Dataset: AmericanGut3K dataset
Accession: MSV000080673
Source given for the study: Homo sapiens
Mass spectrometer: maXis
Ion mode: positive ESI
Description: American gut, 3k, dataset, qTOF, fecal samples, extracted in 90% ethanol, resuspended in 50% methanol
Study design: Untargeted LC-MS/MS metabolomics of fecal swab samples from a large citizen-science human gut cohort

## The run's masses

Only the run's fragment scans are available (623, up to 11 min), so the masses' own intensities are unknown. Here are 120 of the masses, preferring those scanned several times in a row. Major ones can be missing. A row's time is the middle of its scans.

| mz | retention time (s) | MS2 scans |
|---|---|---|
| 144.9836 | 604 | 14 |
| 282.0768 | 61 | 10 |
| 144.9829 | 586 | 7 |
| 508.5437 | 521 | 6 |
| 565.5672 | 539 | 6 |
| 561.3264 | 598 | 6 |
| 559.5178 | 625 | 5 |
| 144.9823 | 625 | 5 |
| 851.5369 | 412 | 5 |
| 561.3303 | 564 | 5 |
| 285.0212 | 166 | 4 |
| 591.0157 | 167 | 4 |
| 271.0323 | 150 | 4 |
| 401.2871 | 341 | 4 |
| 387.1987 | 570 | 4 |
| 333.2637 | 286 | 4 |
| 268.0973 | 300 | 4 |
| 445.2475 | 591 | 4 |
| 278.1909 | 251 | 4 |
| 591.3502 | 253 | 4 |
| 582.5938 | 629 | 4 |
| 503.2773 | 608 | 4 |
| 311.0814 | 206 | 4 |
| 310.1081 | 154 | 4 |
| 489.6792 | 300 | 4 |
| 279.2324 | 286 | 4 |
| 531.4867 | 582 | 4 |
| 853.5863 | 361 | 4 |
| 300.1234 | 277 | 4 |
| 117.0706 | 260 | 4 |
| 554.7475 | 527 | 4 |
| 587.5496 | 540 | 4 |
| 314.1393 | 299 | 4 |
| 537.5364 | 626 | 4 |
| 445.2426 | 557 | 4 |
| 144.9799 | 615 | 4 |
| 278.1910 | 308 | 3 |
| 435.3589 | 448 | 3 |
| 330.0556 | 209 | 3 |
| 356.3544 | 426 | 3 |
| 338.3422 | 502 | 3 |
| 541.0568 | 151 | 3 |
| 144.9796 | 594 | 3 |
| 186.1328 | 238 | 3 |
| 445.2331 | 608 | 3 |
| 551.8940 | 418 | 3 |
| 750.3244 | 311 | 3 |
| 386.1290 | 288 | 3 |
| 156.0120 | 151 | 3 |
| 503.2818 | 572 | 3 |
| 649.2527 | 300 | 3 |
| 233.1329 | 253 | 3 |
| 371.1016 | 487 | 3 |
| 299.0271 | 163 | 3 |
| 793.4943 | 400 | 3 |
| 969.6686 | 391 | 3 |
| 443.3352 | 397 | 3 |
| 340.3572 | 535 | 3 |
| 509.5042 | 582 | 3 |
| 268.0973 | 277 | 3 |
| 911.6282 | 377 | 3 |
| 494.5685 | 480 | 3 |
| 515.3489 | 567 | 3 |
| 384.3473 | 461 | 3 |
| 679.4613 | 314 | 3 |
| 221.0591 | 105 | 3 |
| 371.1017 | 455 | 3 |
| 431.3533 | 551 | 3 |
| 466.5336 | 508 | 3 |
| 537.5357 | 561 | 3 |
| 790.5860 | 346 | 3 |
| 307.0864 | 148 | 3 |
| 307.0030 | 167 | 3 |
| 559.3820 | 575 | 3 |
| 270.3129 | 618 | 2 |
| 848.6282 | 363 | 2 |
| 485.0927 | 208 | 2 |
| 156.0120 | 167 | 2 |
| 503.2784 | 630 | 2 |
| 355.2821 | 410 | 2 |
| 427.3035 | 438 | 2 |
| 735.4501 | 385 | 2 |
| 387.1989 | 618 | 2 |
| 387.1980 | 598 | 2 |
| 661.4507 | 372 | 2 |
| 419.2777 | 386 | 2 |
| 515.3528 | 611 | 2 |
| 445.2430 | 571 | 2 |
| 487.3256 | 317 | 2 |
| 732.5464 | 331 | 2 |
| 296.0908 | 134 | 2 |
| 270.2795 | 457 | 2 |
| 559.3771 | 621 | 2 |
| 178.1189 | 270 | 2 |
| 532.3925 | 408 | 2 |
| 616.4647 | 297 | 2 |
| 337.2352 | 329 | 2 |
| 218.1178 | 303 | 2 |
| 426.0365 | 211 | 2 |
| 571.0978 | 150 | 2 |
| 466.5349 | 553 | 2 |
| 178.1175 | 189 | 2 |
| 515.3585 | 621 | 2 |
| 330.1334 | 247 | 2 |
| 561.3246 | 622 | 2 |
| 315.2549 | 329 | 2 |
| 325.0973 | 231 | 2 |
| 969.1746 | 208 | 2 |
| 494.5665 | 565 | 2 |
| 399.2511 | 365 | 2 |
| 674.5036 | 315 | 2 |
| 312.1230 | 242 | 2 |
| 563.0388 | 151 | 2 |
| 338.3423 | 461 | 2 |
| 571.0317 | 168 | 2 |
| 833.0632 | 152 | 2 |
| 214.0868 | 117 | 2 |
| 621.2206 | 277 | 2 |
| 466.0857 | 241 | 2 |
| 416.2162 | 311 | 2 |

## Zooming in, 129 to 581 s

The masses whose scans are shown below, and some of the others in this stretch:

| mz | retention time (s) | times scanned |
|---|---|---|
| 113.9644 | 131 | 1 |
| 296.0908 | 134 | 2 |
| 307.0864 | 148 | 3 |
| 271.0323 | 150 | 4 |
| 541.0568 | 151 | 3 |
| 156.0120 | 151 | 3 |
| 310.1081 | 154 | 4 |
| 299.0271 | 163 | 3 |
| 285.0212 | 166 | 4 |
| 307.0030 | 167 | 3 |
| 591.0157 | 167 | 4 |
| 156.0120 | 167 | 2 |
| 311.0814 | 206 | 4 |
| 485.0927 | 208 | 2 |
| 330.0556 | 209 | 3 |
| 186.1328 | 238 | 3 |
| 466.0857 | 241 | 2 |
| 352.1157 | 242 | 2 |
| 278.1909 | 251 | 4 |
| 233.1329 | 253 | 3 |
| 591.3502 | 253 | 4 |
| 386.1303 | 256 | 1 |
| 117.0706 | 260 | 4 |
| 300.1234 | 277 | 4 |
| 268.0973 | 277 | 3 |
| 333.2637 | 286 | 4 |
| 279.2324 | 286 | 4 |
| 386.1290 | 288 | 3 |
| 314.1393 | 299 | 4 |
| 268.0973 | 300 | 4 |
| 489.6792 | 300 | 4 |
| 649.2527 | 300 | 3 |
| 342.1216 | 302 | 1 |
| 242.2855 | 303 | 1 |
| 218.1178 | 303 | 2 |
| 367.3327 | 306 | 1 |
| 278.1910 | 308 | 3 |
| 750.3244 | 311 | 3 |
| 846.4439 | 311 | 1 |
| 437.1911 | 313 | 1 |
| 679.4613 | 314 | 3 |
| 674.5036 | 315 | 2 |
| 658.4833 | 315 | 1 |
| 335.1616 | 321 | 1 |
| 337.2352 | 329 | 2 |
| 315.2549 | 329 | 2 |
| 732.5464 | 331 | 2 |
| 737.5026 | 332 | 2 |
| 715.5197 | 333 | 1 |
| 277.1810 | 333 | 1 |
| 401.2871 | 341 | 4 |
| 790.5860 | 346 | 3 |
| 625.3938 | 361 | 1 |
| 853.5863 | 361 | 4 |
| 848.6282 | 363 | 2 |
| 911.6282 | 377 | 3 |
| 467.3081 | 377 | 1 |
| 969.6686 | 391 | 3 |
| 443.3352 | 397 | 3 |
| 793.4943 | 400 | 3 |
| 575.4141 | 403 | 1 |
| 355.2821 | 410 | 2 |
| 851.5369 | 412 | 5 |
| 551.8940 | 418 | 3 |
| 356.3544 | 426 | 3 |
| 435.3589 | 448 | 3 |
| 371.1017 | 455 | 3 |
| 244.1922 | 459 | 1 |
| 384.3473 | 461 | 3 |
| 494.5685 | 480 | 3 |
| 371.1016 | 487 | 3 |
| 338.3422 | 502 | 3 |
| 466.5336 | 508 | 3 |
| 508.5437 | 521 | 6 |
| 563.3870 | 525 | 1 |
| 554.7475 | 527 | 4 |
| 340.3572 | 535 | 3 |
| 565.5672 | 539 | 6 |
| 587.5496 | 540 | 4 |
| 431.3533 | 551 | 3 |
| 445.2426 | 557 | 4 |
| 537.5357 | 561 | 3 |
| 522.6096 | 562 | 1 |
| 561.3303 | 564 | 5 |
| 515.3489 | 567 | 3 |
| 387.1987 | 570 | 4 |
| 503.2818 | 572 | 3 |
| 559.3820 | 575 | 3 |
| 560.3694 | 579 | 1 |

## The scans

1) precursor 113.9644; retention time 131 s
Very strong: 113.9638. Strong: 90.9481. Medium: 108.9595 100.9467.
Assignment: Probably not a sample metabolite as such: iron adduct ion, FeC2H4NO+.

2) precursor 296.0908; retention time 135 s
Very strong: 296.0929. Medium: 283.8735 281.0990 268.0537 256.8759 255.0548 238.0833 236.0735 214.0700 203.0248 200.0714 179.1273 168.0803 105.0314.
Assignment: Ion formula probably C17H14NO4+. This scan alone may not settle the call.

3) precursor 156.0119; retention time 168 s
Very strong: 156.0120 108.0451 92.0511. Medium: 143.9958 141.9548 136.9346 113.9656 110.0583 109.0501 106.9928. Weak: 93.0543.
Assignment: Ion formula probably C6H6NO2S+. This scan alone may not settle the call.

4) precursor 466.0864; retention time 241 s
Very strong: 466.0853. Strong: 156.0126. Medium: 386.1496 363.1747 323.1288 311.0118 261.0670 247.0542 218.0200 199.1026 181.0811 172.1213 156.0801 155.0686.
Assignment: Ion formula probably C18H20N5O6S2+. This scan alone may not settle the call.
Possible structures for C18H19N5O6S2 [M+H]+ (probability):
- COc1cc(NS(=O)(=O)c2ccc(NS(=O)(=O)c3ccc(N)cc3)cc2)nc(OC)n1, p=14%
- COc1ncnc(NS(=O)(=O)c2ccc(NS(=O)(=O)c3ccc(N)cc3)cc2)c1OC, p=13%
- other, p=73%
Peak assignments:
- 155.0686: C6H9N3O2+•
- 156.0801: C11H10N+
- 181.0811: C5H13N2O5+
- 466.0853: precursor

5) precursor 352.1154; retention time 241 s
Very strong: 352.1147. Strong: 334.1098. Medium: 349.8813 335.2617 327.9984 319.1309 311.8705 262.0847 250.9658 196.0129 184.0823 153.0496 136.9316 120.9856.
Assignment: Ion formula probably C20H18NO5+. This scan alone may not settle the call.

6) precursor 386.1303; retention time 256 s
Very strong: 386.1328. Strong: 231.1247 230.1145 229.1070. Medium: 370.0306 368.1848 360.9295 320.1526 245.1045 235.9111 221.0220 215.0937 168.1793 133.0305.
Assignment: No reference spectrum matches. Formula: undetermined.

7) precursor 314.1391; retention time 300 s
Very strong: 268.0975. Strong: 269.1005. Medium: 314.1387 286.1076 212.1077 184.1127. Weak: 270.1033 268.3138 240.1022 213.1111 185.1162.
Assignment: Likely Coumarin 314, CCOC(=O)c1cc2cc3c4c(c2oc1=O)CCCN4CCC3 (C18H19NO4, [M+H]+). Class: Coumarins and derivatives.
Possible structures for C18H19NO4 [M+H]+ (probability):
- Coumarin 314, CCOC(=O)c1cc2cc3c4c(c2oc1=O)CCCN4CCC3, p=88%
- other, p=12%
Peak assignments:
- 184.1127: C13H14N+
- 212.1077: C14H14NO+
- 268.0975: C16H14NO3+ (C2H6O lost)
- 286.1076: C16H16NO4+ (C2H4 lost)
- 314.1387: precursor

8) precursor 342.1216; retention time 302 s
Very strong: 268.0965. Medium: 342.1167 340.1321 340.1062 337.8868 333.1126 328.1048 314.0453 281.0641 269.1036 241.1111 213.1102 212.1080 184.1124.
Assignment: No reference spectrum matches. Formula candidates: C15H21ClN3O4+, score 0.10.

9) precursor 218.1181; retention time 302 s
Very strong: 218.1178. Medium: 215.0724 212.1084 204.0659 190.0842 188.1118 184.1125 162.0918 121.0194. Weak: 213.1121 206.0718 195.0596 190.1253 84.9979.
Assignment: Ion formula C13H16NO2+; adduct and structure open. This scan alone may not settle the call.

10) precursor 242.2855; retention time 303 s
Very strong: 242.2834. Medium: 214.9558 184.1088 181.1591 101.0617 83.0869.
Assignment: Ion formula probably C16H36N+. This scan alone may not settle the call.

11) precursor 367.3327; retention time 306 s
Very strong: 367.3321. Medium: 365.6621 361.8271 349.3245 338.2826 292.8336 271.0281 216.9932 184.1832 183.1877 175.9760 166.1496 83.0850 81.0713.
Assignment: Ion formula probably C22H43N2O2+. This scan alone may not settle the call.

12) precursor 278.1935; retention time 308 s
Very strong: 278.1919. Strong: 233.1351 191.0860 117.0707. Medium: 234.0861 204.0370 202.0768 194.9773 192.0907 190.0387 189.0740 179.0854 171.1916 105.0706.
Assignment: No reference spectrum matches. Formula: undetermined. Neutral losses: C2H7N to 233.1351. By mass alone: 117.0707 C9H9+, 105.0706 C8H9+.

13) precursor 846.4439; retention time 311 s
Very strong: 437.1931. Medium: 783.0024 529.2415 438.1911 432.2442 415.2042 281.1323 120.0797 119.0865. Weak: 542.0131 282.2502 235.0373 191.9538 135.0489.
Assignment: Ion formula probably C48H64NO12+. Another ion of the same compound would help confirm this.
Peak assignments:
- 120.0797: C8H10N+
- 281.1323: C22H17+
- 415.2042: C31H27O+
- 432.2442: C17H38NO11+
- 437.1931: C26H29O6+
- 438.1911: C25H28NO6+
- 529.2415: C29H37O9+

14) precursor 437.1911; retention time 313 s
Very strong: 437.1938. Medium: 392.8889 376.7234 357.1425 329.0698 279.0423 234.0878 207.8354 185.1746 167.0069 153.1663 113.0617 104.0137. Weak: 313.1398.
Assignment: Ion formula probably C24H30NaO6+. This scan alone may not settle the call.

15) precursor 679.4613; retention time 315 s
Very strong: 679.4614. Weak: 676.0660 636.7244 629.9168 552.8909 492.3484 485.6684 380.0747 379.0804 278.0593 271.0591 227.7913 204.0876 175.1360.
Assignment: Ion formula probably C33H68NaO12+. Another ion of the same compound would help confirm this.

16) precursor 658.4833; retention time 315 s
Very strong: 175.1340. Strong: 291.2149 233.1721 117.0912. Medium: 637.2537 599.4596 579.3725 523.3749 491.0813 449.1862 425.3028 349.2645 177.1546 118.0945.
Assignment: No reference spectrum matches. Formula: undetermined. By mass alone: 117.0912 C6H13O2+.

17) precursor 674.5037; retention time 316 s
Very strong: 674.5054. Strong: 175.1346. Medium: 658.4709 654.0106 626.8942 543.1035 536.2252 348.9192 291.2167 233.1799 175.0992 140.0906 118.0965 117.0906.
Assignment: Ion formula C33H72NO12+; adduct and structure open. This scan alone may not settle the call.

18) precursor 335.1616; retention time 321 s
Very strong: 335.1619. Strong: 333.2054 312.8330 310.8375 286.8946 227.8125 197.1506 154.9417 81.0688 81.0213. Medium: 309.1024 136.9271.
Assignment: Ion formula C20H24NaO3+; adduct and structure open. Another ion of the same compound would help confirm this. Some main peaks are unassigned, so the spectrum may be mixed.

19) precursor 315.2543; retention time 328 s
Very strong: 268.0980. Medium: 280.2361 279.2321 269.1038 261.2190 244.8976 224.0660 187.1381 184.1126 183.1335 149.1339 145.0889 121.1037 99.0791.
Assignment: Ion formula C18H35O4+; adduct and structure open. This scan alone may not settle the call. Some main peaks are unassigned, so the spectrum may be mixed.

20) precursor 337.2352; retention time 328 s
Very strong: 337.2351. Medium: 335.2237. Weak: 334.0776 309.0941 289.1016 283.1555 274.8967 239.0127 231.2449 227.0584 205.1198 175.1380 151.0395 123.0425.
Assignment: Ion formula probably C20H33O4+. This scan alone may not settle the call.

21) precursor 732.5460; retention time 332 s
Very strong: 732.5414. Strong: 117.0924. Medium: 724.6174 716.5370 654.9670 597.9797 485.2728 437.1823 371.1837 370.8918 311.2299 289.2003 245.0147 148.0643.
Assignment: Ion formula probably C36H78NO13+. This scan alone may not settle the call.

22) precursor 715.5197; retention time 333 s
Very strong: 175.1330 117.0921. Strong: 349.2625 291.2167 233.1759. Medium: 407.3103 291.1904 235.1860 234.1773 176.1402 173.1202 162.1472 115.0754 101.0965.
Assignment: Ion formula C36H75O13+; adduct and structure open. This scan alone may not settle the call.

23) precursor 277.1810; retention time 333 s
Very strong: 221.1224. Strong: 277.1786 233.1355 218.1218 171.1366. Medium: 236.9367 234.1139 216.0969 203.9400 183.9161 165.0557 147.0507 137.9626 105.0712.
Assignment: Ion formula probably C17H25O3+. This scan alone may not settle the call. Some main peaks are unassigned, so the spectrum may be mixed.

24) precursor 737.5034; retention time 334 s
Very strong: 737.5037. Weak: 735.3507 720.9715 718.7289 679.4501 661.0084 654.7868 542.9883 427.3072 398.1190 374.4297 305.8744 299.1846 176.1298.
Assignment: Ion formula C36H74NaO13+; adduct and structure open. Another ion of the same compound would help confirm this.

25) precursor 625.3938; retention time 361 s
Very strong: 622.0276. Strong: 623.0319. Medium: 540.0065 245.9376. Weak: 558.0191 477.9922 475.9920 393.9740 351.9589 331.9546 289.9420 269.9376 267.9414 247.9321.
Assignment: Ion formula probably C34H57O10+. The call may need more than this one scan. Some main peaks are unassigned, so the spectrum may be mixed.

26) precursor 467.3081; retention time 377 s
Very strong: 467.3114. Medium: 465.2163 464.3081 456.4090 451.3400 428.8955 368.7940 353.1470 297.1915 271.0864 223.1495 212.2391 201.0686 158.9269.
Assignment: Ion formula probably C23H44N2NaO6+. Another ion of the same compound would help confirm this.

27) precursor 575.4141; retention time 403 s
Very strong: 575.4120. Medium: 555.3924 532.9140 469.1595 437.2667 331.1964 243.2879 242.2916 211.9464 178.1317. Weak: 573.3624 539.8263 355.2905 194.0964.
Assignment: Ion formula probably C29H60NaO9+. Another ion of the same compound would help confirm this.

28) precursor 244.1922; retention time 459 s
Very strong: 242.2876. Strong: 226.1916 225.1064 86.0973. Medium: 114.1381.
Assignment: Ion formula probably C13H26NO3+. This scan alone may not settle the call.

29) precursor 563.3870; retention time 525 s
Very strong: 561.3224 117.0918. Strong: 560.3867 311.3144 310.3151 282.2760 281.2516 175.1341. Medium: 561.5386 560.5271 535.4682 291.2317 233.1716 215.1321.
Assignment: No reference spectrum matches. Formula: undetermined. By mass alone: 117.0918 C6H13O2+.

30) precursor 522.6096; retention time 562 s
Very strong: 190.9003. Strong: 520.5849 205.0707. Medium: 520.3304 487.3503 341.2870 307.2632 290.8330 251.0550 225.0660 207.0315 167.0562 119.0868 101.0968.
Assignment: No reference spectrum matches. Formula: undetermined. By mass alone: 101.0968 C6H13O+.

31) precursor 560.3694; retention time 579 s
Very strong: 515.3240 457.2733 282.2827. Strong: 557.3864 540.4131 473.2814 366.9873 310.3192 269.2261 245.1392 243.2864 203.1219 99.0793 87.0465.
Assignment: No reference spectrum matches. Formula: undetermined.

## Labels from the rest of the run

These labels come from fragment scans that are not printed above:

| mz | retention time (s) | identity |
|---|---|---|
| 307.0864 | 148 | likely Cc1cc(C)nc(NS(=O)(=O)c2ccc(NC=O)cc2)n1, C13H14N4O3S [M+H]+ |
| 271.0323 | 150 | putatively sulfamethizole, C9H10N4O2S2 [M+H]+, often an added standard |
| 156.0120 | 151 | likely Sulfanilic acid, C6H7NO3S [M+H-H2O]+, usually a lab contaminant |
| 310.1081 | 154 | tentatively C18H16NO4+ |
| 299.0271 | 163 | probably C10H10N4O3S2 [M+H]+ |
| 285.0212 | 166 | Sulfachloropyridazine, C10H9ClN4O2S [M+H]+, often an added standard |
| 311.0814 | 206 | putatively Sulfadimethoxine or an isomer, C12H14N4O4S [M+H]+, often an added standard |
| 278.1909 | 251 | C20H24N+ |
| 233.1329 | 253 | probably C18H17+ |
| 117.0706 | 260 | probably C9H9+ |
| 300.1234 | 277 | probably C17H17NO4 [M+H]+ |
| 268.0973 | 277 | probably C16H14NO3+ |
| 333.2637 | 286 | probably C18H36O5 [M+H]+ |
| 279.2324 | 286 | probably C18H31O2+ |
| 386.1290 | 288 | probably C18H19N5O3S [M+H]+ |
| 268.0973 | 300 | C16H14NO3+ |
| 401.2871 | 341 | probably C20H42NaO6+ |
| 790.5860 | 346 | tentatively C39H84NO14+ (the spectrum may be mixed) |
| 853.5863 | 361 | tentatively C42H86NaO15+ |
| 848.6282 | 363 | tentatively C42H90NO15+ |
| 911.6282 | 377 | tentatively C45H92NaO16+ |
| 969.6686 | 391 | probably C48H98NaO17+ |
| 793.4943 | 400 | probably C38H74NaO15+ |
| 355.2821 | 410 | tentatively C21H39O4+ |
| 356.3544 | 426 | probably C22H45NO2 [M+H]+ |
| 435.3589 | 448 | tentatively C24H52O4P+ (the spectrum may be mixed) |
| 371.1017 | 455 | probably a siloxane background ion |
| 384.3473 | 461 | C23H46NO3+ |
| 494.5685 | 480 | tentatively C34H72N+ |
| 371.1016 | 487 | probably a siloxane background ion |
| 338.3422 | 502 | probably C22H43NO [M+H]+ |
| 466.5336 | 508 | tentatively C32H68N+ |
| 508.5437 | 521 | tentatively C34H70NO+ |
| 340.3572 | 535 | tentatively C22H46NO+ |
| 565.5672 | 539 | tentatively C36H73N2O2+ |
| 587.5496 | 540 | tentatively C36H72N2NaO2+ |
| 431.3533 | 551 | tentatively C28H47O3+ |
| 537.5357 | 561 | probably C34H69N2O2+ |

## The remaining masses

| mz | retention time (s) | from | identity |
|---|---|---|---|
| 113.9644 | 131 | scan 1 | probably an iron adduct ion |
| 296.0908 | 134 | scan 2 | tentatively C17H14NO4+ |
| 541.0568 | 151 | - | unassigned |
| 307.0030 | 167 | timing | probably [M+Na]+ of the molecule that gives 285.0212 (Sulfachloropyridazine), often an added standard |
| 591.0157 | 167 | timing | probably [2M+Na]+ of the molecule that gives 285.0212 (Sulfachloropyridazine), often an added standard |
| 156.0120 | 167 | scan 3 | tentatively C6H6NO2S+ |
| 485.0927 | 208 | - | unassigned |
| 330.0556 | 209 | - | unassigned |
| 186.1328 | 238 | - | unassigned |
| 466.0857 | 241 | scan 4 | tentatively C18H20N5O6S2+ |
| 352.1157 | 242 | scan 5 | tentatively C20H18NO5+ |
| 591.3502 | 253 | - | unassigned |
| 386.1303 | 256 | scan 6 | unassigned |
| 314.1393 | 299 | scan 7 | likely Coumarin 314, C18H19NO4 [M+H]+, usually a lab contaminant |
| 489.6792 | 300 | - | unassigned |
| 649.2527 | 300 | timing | probably [2M+Na]+ of the molecule that gives 314.1393 (likely Coumarin 314), usually a lab contaminant |
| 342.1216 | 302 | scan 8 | unassigned |
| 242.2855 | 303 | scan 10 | tentatively C16H36N+ |
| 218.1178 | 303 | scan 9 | probably C13H16NO2+ |
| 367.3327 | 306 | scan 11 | tentatively C22H43N2O2+ |
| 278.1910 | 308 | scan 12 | unassigned |
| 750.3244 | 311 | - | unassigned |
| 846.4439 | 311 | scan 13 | tentatively C48H64NO12+ |
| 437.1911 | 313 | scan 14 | tentatively C24H30NaO6+ |
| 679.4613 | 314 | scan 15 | tentatively C33H68NaO12+ |
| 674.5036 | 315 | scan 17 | probably C33H72NO12+ |
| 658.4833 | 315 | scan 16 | unassigned |
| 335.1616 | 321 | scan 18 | probably C20H24NaO3+ (the spectrum may be mixed) |
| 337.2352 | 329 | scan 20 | tentatively C20H33O4+ |
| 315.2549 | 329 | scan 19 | probably C18H35O4+ (the spectrum may be mixed) |
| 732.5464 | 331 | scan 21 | tentatively C36H78NO13+ |
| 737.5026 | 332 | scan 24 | probably C36H74NaO13+ |
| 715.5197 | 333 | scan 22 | probably C36H75O13+ |
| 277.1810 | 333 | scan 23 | tentatively C17H25O3+ (the spectrum may be mixed) |
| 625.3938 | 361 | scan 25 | tentatively C34H57O10+ (the spectrum may be mixed) |
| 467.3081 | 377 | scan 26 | tentatively C23H44N2NaO6+ |
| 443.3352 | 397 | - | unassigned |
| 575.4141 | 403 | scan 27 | tentatively C29H60NaO9+ |
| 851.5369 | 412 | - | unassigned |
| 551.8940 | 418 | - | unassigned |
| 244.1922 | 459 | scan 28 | tentatively C13H26NO3+ |
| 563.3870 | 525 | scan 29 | unassigned |
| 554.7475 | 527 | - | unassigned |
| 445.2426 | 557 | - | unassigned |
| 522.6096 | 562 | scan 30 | unassigned |
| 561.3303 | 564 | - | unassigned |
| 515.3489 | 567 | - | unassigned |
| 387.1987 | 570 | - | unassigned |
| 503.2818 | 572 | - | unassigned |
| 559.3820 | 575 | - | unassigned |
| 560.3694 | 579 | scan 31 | unassigned |

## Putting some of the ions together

- At 166 s, 3 masses probably come from one molecule, Sulfachloropyridazine (C10H9ClN4O2S), often an added standard: 285.0212 [M+H]+, 307.0030 [M+Na]+ and 591.0157 [2M+Na]+.
- At 299 s, 2 masses probably come from one molecule, likely Coumarin 314 (C18H19NO4), usually a lab contaminant: 314.1393 [M+H]+ and 649.2527 [2M+Na]+.